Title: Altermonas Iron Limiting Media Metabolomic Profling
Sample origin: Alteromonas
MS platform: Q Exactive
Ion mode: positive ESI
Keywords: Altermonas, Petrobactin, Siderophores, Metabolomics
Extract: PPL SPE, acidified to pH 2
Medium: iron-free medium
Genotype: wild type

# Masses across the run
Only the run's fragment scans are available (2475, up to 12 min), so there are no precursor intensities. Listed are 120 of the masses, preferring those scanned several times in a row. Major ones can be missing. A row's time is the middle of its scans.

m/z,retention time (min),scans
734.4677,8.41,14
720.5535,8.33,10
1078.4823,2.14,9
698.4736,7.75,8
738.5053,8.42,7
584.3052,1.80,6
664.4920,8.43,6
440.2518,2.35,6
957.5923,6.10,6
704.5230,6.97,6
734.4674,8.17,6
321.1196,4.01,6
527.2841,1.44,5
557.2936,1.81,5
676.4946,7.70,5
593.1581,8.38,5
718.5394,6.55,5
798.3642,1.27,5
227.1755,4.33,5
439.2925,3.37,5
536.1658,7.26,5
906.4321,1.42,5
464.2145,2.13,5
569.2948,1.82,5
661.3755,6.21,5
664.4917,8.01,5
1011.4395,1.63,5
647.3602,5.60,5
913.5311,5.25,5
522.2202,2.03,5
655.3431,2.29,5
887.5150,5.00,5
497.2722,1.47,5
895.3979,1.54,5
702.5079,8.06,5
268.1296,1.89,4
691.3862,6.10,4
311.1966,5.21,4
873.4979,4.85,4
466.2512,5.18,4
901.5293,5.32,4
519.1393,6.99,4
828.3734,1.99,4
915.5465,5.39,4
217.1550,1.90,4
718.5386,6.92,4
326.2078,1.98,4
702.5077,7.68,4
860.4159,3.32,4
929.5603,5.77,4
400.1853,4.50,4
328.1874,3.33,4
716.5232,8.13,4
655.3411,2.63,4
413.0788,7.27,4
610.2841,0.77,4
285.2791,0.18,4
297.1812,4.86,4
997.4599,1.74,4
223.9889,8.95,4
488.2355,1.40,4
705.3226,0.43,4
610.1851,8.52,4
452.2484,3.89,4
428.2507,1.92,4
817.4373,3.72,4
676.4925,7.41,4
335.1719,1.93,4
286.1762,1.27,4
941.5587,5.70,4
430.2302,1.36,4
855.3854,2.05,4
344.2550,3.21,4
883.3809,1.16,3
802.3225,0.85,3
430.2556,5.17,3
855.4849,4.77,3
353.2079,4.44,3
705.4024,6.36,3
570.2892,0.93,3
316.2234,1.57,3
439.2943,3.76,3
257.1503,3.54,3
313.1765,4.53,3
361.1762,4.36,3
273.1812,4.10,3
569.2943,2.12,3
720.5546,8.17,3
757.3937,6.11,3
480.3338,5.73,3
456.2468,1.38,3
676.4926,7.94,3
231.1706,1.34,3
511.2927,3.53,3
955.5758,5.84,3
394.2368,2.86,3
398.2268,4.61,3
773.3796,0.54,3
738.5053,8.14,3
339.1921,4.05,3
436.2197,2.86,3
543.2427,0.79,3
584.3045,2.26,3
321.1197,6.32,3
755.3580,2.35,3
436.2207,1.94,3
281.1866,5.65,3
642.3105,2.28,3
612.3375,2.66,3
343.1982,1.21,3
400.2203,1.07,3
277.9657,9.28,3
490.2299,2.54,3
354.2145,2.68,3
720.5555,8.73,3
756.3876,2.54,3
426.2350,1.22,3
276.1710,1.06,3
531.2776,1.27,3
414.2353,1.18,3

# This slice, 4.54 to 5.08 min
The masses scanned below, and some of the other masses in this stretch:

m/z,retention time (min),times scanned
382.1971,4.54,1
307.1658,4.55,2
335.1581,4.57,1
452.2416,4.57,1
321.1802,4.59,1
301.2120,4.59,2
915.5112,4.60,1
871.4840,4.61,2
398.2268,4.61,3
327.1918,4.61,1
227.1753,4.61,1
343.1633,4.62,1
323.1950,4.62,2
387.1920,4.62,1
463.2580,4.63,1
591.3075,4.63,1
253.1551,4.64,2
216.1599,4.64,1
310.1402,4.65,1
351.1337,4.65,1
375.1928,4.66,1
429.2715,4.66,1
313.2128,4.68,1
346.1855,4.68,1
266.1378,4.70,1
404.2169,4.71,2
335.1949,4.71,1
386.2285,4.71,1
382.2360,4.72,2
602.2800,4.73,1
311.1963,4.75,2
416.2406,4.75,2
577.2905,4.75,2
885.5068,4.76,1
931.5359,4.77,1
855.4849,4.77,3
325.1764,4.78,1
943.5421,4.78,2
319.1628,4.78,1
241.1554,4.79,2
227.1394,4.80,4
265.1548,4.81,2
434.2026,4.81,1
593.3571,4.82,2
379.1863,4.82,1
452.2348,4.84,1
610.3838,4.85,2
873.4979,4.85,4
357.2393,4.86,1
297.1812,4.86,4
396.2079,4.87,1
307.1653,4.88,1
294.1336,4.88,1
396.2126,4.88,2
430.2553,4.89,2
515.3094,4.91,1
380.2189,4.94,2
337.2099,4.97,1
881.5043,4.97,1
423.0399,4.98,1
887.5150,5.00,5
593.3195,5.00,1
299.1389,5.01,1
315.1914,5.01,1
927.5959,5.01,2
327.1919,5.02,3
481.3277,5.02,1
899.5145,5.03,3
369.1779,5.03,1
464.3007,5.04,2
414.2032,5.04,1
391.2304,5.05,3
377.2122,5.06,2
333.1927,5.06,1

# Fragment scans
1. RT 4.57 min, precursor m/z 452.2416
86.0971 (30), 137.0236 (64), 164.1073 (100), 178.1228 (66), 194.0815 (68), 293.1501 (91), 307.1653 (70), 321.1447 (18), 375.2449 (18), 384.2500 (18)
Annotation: Fragments with one fitting formula: 164.1073 C10H14NO+, 86.0971 C5H12N+.

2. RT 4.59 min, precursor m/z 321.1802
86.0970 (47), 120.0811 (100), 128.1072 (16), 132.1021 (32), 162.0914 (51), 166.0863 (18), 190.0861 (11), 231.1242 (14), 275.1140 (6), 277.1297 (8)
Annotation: Likely formula C17H24N2O4 ([M+H]+, ion C17H25N2O4+). Likely class: Carboxylic acids and derivatives.
Structure candidates for C17H24N2O4 [M+H]+, most likely first: CC(=O)NC(Cc1ccccc1)C(=O)NC(CC(C)C)C(=O)O, p=45%; CC(=O)NC(CC(C)C)C(=O)NC(Cc1ccccc1)C(=O)O, p=9%; none of these, p=46%
Peaks: 190.0861: C11H12NO2+; 166.0863: C9H12NO2+; 162.0914: C10H12NO+; 132.1021: C6H14NO2+; 128.1072: C7H14NO+; 120.0811: C8H10N+; 86.0970: C5H12N+

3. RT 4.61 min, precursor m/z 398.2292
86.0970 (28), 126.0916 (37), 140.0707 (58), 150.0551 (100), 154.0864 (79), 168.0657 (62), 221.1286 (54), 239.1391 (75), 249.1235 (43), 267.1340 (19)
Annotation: Ion formula probably C19H32N3O6+.
Peaks: 267.1340: C13H19N2O4+; 249.1235: C13H17N2O3+; 239.1391: C12H19N2O3+; 221.1286: C12H17N2O2+; 168.0657: C8H10NO3+; 154.0864: C8H12NO2+; 150.0551: C8H8NO2+; 140.0707: C7H10NO2+; 126.0916: C7H12NO+; 86.0970: C5H12N+

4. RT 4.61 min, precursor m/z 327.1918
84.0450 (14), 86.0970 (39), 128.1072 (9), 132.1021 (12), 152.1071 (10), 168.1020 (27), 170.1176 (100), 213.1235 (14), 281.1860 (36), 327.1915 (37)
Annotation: Likely formula C16H26N2O5 ([M+H]+, ion C16H27N2O5+). Likely class: Carboxylic acids and derivatives.
Peaks: 327.1915: C16H27N2O5+ precursor; 281.1860: C15H25N2O3+ loss of CH2O2; 213.1235: C10H17N2O3+; 170.1176: C9H16NO2+; 168.1020: C9H14NO2+; 152.1071: C9H14NO+; 132.1021: C6H14NO2+; 128.1072: C7H14NO+; 86.0970: C5H12N+; 84.0450: C4H6NO+

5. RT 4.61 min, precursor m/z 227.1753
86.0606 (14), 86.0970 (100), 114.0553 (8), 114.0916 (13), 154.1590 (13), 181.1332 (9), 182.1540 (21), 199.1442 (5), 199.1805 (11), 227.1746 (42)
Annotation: Ion formula C12H23N2O2+; adduct and structure open.
Peaks: 227.1746: C12H23N2O2+ precursor; 199.1805: C11H23N2O+ loss of CO; 199.1442: C10H19N2O2+ loss of C2H4; 182.1540: C11H20NO+ loss of CH3NO; 181.1332: C10H17N2O+ loss of C2H6O; 154.1590: C10H20N+ loss of C2H3NO2; 114.0916: C6H12NO+; 114.0553: C5H8NO2+; 86.0970: C5H12N+; 86.0606: C4H8NO+

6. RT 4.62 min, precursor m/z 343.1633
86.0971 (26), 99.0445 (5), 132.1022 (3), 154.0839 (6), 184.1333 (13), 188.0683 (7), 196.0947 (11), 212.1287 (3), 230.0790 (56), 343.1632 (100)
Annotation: Comes out with scan 2, and together they fit one molecule, C17H24N2O4, as [M+H]+ there and [M+Na]+ here. The ion is then C17H24N2NaO4+.
Peaks: 343.1632: C17H24N2NaO4+ precursor; 230.0790: C11H13NNaO3+; 212.1287: C11H18NO3+; 196.0947: C8H15NNaO3+; 188.0683: C9H11NNaO2+; 184.1333: C10H18NO2+; 154.0839: C6H13NNaO2+; 132.1022: C6H14NO2+; 99.0445: C5H7O2+; 86.0971: C5H12N+

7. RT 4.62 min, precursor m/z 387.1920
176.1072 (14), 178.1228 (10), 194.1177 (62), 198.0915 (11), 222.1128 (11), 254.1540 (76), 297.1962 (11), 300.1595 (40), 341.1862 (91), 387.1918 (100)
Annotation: Likely formula C21H26N2O5 ([M+H]+, ion C21H27N2O5+).
Peaks: 387.1918: C21H27N2O5+ precursor; 341.1862: C20H25N2O3+ loss of CH2O2; 300.1595: C18H22NO3+ loss of C3H5NO2; 297.1962: C19H25N2O+ loss of C2H2O4; 254.1540: C17H20NO+; 222.1128: C12H16NO3+; 198.0915: C13H12NO+; 194.1177: C11H16NO2+; 178.1228: C11H16NO+; 176.1072: C11H14NO+

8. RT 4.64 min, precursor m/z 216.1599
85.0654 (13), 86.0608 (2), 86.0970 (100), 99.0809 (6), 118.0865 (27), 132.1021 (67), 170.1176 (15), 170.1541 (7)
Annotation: Likely formula C11H21NO3 ([M+H]+, ion C11H22NO3+). Likely class: Carboxylic acids and derivatives.
Peaks: 170.1541: C10H20NO+ loss of CH2O2; 170.1176: C9H16NO2+ loss of C2H6O; 132.1021: C6H14NO2+ loss of C5H8O; 118.0865: C5H12NO2+ loss of C6H10O; 99.0809: C6H11O+; 86.0970: C5H12N+; 85.0654: C5H9O+

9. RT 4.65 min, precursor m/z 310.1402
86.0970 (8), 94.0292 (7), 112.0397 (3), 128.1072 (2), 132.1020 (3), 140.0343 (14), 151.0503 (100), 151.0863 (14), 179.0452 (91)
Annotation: Likely formula C14H19N3O5 ([M+H]+, ion C14H20N3O5+).
Structure candidates for C14H19N3O5 [M+H]+, most likely first: CC(C)CC(NC(=O)CNC(=O)c1ncccc1O)C(=O)O (in silico), p=17%; CC(C)CC(NC(=O)CNC(=O)c1cccc(=O)[nH]1)C(=O)O (in silico), p=3%; none of these, p=80%
Peaks: 179.0452: C8H7N2O3+; 151.0863: C8H11N2O+; 151.0503: C7H7N2O2+; 140.0343: C6H6NO3+; 94.0292: C5H4NO+; 86.0970: C5H12N+

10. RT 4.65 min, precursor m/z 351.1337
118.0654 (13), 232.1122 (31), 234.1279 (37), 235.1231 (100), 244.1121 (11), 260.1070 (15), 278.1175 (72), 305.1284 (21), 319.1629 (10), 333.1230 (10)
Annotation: Likely formula C20H18N2O4 ([M+H]+, ion C20H19N2O4+).
Peaks: 333.1230: C20H17N2O3+ loss of H2O; 305.1284: C19H17N2O2+ loss of CH2O2; 278.1175: C18H16NO2+ loss of C2H3NO2; 260.1070: C18H14NO+ loss of C2H5NO3; 244.1121: C18H14N+; 235.1231: C16H15N2+; 234.1279: C17H16N+; 232.1122: C17H14N+; 118.0654: C8H8N+

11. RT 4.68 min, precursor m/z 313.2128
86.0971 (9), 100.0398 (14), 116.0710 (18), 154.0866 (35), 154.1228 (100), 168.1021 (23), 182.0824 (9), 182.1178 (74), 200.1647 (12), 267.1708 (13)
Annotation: Likely formula C16H28N2O4 ([M+H]+, ion C16H29N2O4+).
Peaks: 267.1708: C14H23N2O3+ loss of C2H6O; 200.1647: C11H22NO2+; 182.1178: C10H16NO2+; 182.0824: C9H12NO3+; 168.1021: C9H14NO2+; 154.1228: C9H16NO+; 154.0866: C8H12NO2+; 116.0710: C5H10NO2+; 100.0398: C4H6NO2+; 86.0971: C5H12N+

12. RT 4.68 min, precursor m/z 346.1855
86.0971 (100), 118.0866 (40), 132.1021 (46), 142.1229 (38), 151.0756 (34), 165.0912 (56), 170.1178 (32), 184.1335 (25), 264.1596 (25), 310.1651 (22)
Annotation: Likely formula C16H27NO7 ([M+H]+, ion C16H28NO7+). Likely class: Carboxylic acids and derivatives.
Peaks: 310.1651: C16H24NO5+ loss of 2 H2O; 264.1596: C15H22NO3+; 184.1335: C10H18NO2+; 170.1178: C9H16NO2+; 165.0912: C10H13O2+; 151.0756: C9H11O2+; 142.1229: C8H16NO+; 132.1021: C6H14NO2+; 118.0866: C5H12NO2+; 86.0971: C5H12N+

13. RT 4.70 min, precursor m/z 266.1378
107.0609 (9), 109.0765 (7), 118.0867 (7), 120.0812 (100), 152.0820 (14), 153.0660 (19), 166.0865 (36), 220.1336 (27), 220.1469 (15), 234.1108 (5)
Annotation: Ion formula C14H20NO4+; adduct and structure open. Likely class: Carboxylic acids and derivatives.
Peaks: 220.1336: C13H18NO2+ loss of CH2O2; 166.0865: C9H12NO2+; 120.0812: C8H10N+; 118.0867: C5H12NO2+

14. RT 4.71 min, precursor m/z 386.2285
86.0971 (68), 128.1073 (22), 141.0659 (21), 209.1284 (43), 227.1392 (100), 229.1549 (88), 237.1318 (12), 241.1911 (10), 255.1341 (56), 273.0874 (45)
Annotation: Ion formula probably C18H32N3O6+. Another ion of the same compound would help confirm this.
Peaks: 255.1341: C12H19N2O4+; 241.1911: C13H25N2O2+; 229.1549: C11H21N2O3+; 227.1392: C11H19N2O3+; 209.1284: C11H17N2O2+; 141.0659: C6H9N2O2+; 128.1073: C7H14NO+; 86.0971: C5H12N+

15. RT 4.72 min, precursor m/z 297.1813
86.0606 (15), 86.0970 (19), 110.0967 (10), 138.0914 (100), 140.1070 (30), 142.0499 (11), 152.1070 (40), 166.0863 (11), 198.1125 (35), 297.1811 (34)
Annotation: Ion formula C15H25N2O4+; adduct and structure open.
Peaks: 297.1811: C15H25N2O4+ precursor; 198.1125: C10H16NO3+ loss of C5H9NO; 166.0863: C9H12NO2+; 152.1070: C9H14NO+; 142.0499: C6H8NO3+; 140.1070: C8H14NO+; 138.0914: C8H12NO+; 110.0967: C7H12N+; 86.0970: C5H12N+; 86.0606: C4H8NO+

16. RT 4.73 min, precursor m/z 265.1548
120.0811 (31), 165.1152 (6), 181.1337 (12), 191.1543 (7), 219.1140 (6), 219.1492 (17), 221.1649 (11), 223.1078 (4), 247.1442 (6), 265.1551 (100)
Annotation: Ion formula C14H21N2O3+; adduct and structure open.
Peaks: 265.1551: C14H21N2O3+ precursor; 247.1442: C14H19N2O2+ loss of H2O; 223.1078: C11H15N2O3+ loss of C3H6; 221.1649: C13H21N2O+ loss of CO2; 219.1492: C13H19N2O+ loss of CH2O2; 219.1140: C12H15N2O2+ loss of C2H6O; 191.1543: C12H19N2+ loss of C2H2O3; 181.1337: C10H17N2O+ loss of C4H4O2; 165.1152: C10H15NO+•; 120.0811: C8H10N+

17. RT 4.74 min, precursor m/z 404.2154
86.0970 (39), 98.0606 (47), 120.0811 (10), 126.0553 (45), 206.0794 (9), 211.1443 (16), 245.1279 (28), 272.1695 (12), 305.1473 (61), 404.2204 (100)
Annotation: Fragments with one fitting formula: 126.0553 C6H8NO2+, 120.0811 C8H10N+, 98.0606 C5H8NO+, 86.0970 C5H12N+.

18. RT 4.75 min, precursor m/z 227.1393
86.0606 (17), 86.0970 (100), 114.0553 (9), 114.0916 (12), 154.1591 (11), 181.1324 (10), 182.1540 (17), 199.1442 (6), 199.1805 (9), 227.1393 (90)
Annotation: Ion formula C11H19N2O3+; adduct and structure open.
Peaks: 227.1393: C11H19N2O3+ precursor; 199.1442: C10H19N2O2+ loss of CO; 114.0916: C6H12NO+; 114.0553: C5H8NO2+; 86.0970: C5H12N+; 86.0606: C4H8NO+

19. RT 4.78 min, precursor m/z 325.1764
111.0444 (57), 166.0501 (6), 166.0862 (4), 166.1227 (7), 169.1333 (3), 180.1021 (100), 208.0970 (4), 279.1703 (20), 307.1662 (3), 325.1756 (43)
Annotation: Likely formula C16H24N2O5 ([M+H]+, ion C16H25N2O5+). Likely class: Carboxylic acids and derivatives.
Structure candidates for C16H24N2O5 [M+H]+, most likely first: CC(C)C(NC(=O)C1CCCN1Cc1ccc(CO)o1)C(=O)O (in silico), p=20%; none of these, p=80%
Peaks: 325.1756: C16H25N2O5+ precursor; 279.1703: C15H23N2O3+ loss of CH2O2; 180.1021: C10H14NO2+; 166.1227: C10H16NO+; 166.0501: C8H8NO3+; 111.0444: C6H7O2+

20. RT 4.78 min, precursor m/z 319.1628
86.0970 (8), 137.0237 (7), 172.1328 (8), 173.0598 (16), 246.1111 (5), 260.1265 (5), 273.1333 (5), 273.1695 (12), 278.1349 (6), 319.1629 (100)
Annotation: Ion formula C15H24N2NaO4+; adduct and structure open. Another ion of the same compound would help confirm this.
Peaks: 319.1629: C15H24N2NaO4+ precursor; 273.1333: C14H20NNaO3+•; 260.1265: C13H19NNaO3+ loss of C2H5NO; 246.1111: C12H17NNaO3+ loss of C3H7NO; 173.0598: C11H9O2+; 172.1328: C9H18NO2+; 137.0237: C7H5O3+; 86.0970: C5H12N+

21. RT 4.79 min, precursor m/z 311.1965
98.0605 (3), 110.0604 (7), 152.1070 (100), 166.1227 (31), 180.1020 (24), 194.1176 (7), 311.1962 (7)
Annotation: Likely formula C16H26N2O4 ([M+H]+, ion C16H27N2O4+). Likely class: Carboxylic acids and derivatives.
Peaks: 311.1962: C16H27N2O4+ precursor; 194.1176: C11H16NO2+; 180.1020: C10H14NO2+; 166.1227: C10H16NO+; 152.1070: C9H14NO+; 110.0604: C6H8NO+

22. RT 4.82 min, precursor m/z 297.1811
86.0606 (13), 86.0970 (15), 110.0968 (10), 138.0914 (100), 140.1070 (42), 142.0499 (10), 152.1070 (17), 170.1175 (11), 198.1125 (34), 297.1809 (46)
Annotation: Ion formula C15H25N2O4+; adduct and structure open.
Peaks: 297.1809: C15H25N2O4+ precursor; 198.1125: C10H16NO3+ loss of C5H9NO; 170.1175: C9H16NO2+; 152.1070: C9H14NO+; 142.0499: C6H8NO3+; 140.1070: C8H14NO+; 138.0914: C8H12NO+; 110.0968: C7H12N+; 86.0970: C5H12N+; 86.0606: C4H8NO+

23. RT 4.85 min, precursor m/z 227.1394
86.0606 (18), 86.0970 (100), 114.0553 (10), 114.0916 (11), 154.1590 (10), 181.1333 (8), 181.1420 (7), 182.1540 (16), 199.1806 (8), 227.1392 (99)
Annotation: Likely formula C11H18N2O3 ([M+H]+, ion C11H19N2O3+).
Structure candidates for C11H18N2O3 [M+H]+, most likely first: cyclo(L-Leu-L-4-Hyp), CC(C)CC1NC(=O)C2CC(O)CN2C1=O, p=15%; CC(C)CC1NC(=O)C2C(O)CCN2C1=O, p=11%; CCC(C)C1NC(=O)C2CC(O)CN2C1=O, p=6%; CCC(C)C1NC(=O)C2C(O)CCN2C1=O, p=4%; CC(C)CC1N=C(O)C2CCC(O)N2C1=O, p=3%; none of these, p=61%
Peaks: 227.1392: C11H19N2O3+ precursor; 181.1333: C10H17N2O+ loss of CH2O2; 114.0916: C6H12NO+; 114.0553: C5H8NO2+; 86.0970: C5H12N+; 86.0606: C4H8NO+

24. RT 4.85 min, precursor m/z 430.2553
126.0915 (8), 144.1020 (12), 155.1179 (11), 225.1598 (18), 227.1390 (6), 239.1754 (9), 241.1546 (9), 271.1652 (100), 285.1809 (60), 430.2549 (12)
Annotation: Likely formula C20H35N3O7 ([M+H]+, ion C20H36N3O7+).
Peaks: 430.2549: C20H36N3O7+ precursor; 285.1809: C14H25N2O4+; 271.1652: C13H23N2O4+; 241.1546: C12H21N2O3+; 239.1754: C13H23N2O2+; 227.1390: C11H19N2O3+; 225.1598: C12H21N2O2+; 155.1179: C8H15N2O+; 144.1020: C7H14NO2+; 126.0915: C7H12NO+

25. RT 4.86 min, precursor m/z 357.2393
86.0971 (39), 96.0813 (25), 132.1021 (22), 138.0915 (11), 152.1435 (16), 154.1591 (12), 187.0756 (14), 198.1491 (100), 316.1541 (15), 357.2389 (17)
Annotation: Likely formula C18H32N2O5 ([M+H]+, ion C18H33N2O5+). Likely class: Carboxylic acids and derivatives.
Peaks: 357.2389: C18H33N2O5+ precursor; 198.1491: C11H20NO2+; 187.0756: C12H11O2+; 154.1591: C10H20N+; 152.1435: C10H18N+; 138.0915: C8H12NO+; 132.1021: C6H14NO2+; 96.0813: C6H10N+; 86.0971: C5H12N+

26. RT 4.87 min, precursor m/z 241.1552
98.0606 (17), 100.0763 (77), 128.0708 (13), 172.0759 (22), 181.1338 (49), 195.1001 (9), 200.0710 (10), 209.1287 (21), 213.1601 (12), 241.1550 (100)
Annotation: Ion formula C12H21N2O3+; adduct and structure open. Likely class: Carboxylic acids and derivatives.
Peaks: 241.1550: C12H21N2O3+ precursor; 213.1601: C11H21N2O2+ loss of CO; 209.1287: C11H17N2O2+ loss of CH4O; 181.1338: C10H17N2O+ loss of C2H4O2; 128.0708: C6H10NO2+; 100.0763: C5H10NO+; 98.0606: C5H8NO+

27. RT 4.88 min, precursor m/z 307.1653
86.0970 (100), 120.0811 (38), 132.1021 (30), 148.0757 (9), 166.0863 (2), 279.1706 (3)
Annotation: Likely formula C16H22N2O4 ([M+H]+, ion C16H23N2O4+).
Structure candidates for C16H22N2O4 [M+H]+, most likely first: CC(C)CC(NC(=O)C(Cc1ccccc1)NC=O)C(=O)O (in silico), p=13%; none of these, p=87%
Peaks: 148.0757: C9H10NO+; 132.1021: C6H14NO2+; 120.0811: C8H10N+; 86.0970: C5H12N+

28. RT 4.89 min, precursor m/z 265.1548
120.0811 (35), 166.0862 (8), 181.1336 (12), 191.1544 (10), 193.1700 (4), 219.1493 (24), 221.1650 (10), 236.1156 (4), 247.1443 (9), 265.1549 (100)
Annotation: Ion formula C14H21N2O3+; adduct and structure open.
Peaks: 265.1549: C14H21N2O3+ precursor; 247.1443: C14H19N2O2+ loss of H2O; 236.1156: C12H16N2O3+•; 221.1650: C13H21N2O+ loss of CO2; 219.1493: C13H19N2O+ loss of CH2O2; 193.1700: C12H21N2+ loss of C2O3; 191.1544: C12H19N2+ loss of C2H2O3; 181.1336: C10H17N2O+ loss of C4H4O2; 166.0862: C9H12NO2+ loss of C5H9NO; 120.0811: C8H10N+

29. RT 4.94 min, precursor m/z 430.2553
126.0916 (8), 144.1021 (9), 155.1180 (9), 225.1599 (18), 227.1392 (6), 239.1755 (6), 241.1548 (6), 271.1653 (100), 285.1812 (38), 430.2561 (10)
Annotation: Likely formula C20H35N3O7 ([M+H]+, ion C20H36N3O7+). Likely class: Carboxylic acids and derivatives.
Peaks: 430.2561: C20H36N3O7+ precursor; 285.1812: C14H25N2O4+; 271.1653: C13H23N2O4+; 241.1548: C12H21N2O3+; 239.1755: C13H23N2O2+; 227.1392: C11H19N2O3+; 225.1599: C12H21N2O2+; 155.1180: C8H15N2O+; 144.1021: C7H14NO2+; 126.0916: C7H12NO+

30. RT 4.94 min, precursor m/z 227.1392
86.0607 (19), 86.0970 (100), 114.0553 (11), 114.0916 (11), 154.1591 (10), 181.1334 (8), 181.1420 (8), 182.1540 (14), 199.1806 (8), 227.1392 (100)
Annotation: Likely formula C11H18N2O3 ([M+H]+, ion C11H19N2O3+). Likely class: Carboxylic acids and derivatives.
Structure candidates for C11H18N2O3 [M+H]+, most likely first: cyclo(L-Leu-L-4-Hyp), CC(C)CC1NC(=O)C2CC(O)CN2C1=O, p=15%; CC(C)CC1NC(=O)C2C(O)CCN2C1=O, p=11%; CCC(C)C1NC(=O)C2CC(O)CN2C1=O, p=6%; CCC(C)C1NC(=O)C2C(O)CCN2C1=O, p=4%; CC(C)CC1N=C(O)C2CCC(O)N2C1=O, p=3%; none of these, p=61%
Peaks: 227.1392: C11H19N2O3+ precursor; 181.1334: C10H17N2O+ loss of CH2O2; 114.0916: C6H12NO+; 114.0553: C5H8NO2+; 86.0970: C5H12N+; 86.0607: C4H8NO+

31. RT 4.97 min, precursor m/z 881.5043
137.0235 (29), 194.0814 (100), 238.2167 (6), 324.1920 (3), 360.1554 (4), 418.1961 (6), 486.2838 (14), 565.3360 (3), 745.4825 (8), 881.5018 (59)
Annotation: Likely formula C46H68N6O11 ([M+H]+, ion C46H69N6O11+).
Peaks: 881.5018: C46H69N6O11+ precursor; 238.2167: C15H28NO+; 194.0814: C10H12NO3+; 137.0235: C7H5O3+

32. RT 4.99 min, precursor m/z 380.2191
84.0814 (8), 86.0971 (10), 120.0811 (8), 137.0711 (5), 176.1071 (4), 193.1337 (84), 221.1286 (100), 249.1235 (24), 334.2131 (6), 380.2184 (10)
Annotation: Ion formula C19H30N3O5+; adduct and structure open. Likely class: Carboxylic acids and derivatives.
Peaks: 380.2184: C19H30N3O5+ precursor; 334.2131: C18H28N3O3+ loss of CH2O2; 249.1235: C13H17N2O3+; 221.1286: C12H17N2O2+; 193.1337: C11H17N2O+; 137.0711: C7H9N2O+; 120.0811: C8H10N+; 86.0971: C5H12N+; 84.0814: C5H10N+

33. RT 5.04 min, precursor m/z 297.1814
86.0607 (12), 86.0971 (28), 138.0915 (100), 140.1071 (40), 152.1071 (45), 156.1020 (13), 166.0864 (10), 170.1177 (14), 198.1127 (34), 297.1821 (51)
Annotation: Ion formula C15H25N2O4+; adduct and structure open.
Peaks: 297.1821: C15H25N2O4+ precursor; 198.1127: C10H16NO3+ loss of C5H9NO; 170.1177: C9H16NO2+; 166.0864: C9H12NO2+; 156.1020: C8H14NO2+; 152.1071: C9H14NO+; 140.1071: C8H14NO+; 138.0915: C8H12NO+; 86.0971: C5H12N+; 86.0607: C4H8NO+

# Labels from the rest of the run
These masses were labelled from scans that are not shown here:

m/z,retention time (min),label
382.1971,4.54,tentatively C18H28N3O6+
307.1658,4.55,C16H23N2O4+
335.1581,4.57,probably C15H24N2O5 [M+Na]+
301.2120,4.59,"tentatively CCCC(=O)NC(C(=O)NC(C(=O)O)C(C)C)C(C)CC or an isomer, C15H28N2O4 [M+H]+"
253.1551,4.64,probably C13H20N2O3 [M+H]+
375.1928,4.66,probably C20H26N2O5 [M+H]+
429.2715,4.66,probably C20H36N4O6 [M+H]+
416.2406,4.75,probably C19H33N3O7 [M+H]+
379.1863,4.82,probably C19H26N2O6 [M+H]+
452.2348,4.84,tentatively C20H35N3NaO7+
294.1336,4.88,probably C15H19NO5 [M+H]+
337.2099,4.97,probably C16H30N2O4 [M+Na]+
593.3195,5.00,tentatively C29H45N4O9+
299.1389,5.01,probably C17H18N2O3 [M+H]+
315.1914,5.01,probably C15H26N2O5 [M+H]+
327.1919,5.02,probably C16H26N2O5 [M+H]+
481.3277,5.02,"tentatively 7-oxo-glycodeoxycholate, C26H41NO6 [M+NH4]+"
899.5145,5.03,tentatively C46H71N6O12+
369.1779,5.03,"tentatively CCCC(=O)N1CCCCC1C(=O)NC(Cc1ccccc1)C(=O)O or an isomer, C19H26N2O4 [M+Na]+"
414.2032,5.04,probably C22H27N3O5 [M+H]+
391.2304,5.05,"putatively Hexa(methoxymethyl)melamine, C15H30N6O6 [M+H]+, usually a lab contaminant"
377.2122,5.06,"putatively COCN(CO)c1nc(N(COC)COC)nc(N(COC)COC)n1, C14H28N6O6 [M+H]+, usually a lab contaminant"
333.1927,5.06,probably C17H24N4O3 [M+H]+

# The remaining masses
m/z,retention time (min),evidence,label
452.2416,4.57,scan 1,unknown
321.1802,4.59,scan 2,probably C17H24N2O4 [M+H]+
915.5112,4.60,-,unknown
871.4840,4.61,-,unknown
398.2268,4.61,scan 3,tentatively C19H32N3O6+
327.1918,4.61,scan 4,probably C16H26N2O5 [M+H]+
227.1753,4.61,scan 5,C12H23N2O2+
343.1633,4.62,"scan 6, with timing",probably [M+Na]+ of the molecule that gives 321.1802 (C17H24N2O4)
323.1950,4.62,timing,probably [M+Na]+ of the molecule that gives 301.2120 (tentatively CCCC(=O)NC(C(=O)NC(C(=O)O)C(C)C)C(C)CC or an isomer)
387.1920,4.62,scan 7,probably C21H26N2O5 [M+H]+
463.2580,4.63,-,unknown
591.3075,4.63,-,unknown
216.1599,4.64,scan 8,probably C11H21NO3 [M+H]+
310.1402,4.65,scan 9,probably C14H19N3O5 [M+H]+
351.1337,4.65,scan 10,probably C20H18N2O4 [M+H]+
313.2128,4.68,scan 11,probably C16H28N2O4 [M+H]+
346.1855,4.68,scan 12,probably C16H27NO7 [M+H]+
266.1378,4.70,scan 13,C14H20NO4+
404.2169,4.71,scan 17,unknown
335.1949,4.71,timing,probably [M+Na]+ of the molecule that gives 313.2128 (C16H28N2O4)
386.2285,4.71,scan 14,tentatively C18H32N3O6+
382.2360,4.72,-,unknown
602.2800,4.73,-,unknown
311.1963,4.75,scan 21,probably C16H26N2O4 [M+H]+
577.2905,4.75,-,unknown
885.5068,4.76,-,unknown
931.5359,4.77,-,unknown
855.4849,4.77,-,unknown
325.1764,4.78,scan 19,probably C16H24N2O5 [M+H]+
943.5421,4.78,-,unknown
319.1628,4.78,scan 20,probably C15H24N2NaO4+
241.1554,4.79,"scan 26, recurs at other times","C12H21N2O3+ (perhaps background, or a peak's tail)"
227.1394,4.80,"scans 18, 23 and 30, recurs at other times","probably C11H18N2O3 [M+H]+ (perhaps background, or a peak's tail)"
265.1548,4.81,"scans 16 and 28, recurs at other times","C14H21N2O3+ (perhaps background, or a peak's tail)"
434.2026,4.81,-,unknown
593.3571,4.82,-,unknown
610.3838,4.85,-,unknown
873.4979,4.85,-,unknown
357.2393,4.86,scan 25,probably C18H32N2O5 [M+H]+
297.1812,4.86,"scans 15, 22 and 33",C15H25N2O4+
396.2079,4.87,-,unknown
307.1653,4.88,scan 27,probably C16H22N2O4 [M+H]+
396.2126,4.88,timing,probably [M+NH4]+ of the molecule that gives 379.1863 (C19H26N2O6)
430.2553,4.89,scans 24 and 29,probably C20H35N3O7 [M+H]+
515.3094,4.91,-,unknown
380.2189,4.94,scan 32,C19H30N3O5+
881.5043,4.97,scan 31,probably C46H68N6O11 [M+H]+
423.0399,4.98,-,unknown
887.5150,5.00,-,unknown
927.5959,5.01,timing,probably [2M+H]+ of the molecule that gives 481.3277 (tentatively 7-oxo-glycodeoxycholate)
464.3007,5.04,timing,probably [M+H]+ of the molecule that gives 481.3277 (tentatively 7-oxo-glycodeoxycholate)

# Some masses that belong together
- At 4.59 min, 2 masses probably come from one molecule, C17H24N2O4: 321.1802 [M+H]+ and 343.1633 [M+Na]+.
- At 4.59 min, 2 masses probably come from one molecule, tentatively CCCC(=O)NC(C(=O)NC(C(=O)O)C(C)C)C(C)CC or an isomer (C15H28N2O4): 301.2120 [M+H]+ and 323.1950 [M+Na]+.
- At 4.68 min, 2 masses probably come from one molecule, C16H28N2O4: 313.2128 [M+H]+ and 335.1949 [M+Na]+.
- At 4.82 min, 2 masses probably come from one molecule, C19H26N2O6: 379.1863 [M+H]+ and 396.2126 [M+NH4]+.
- At 5.02 min, 3 masses probably come from one molecule, tentatively 7-oxo-glycodeoxycholate (C26H41NO6): 481.3277 [M+NH4]+, 464.3007 [M+H]+ and 927.5959 [2M+H]+.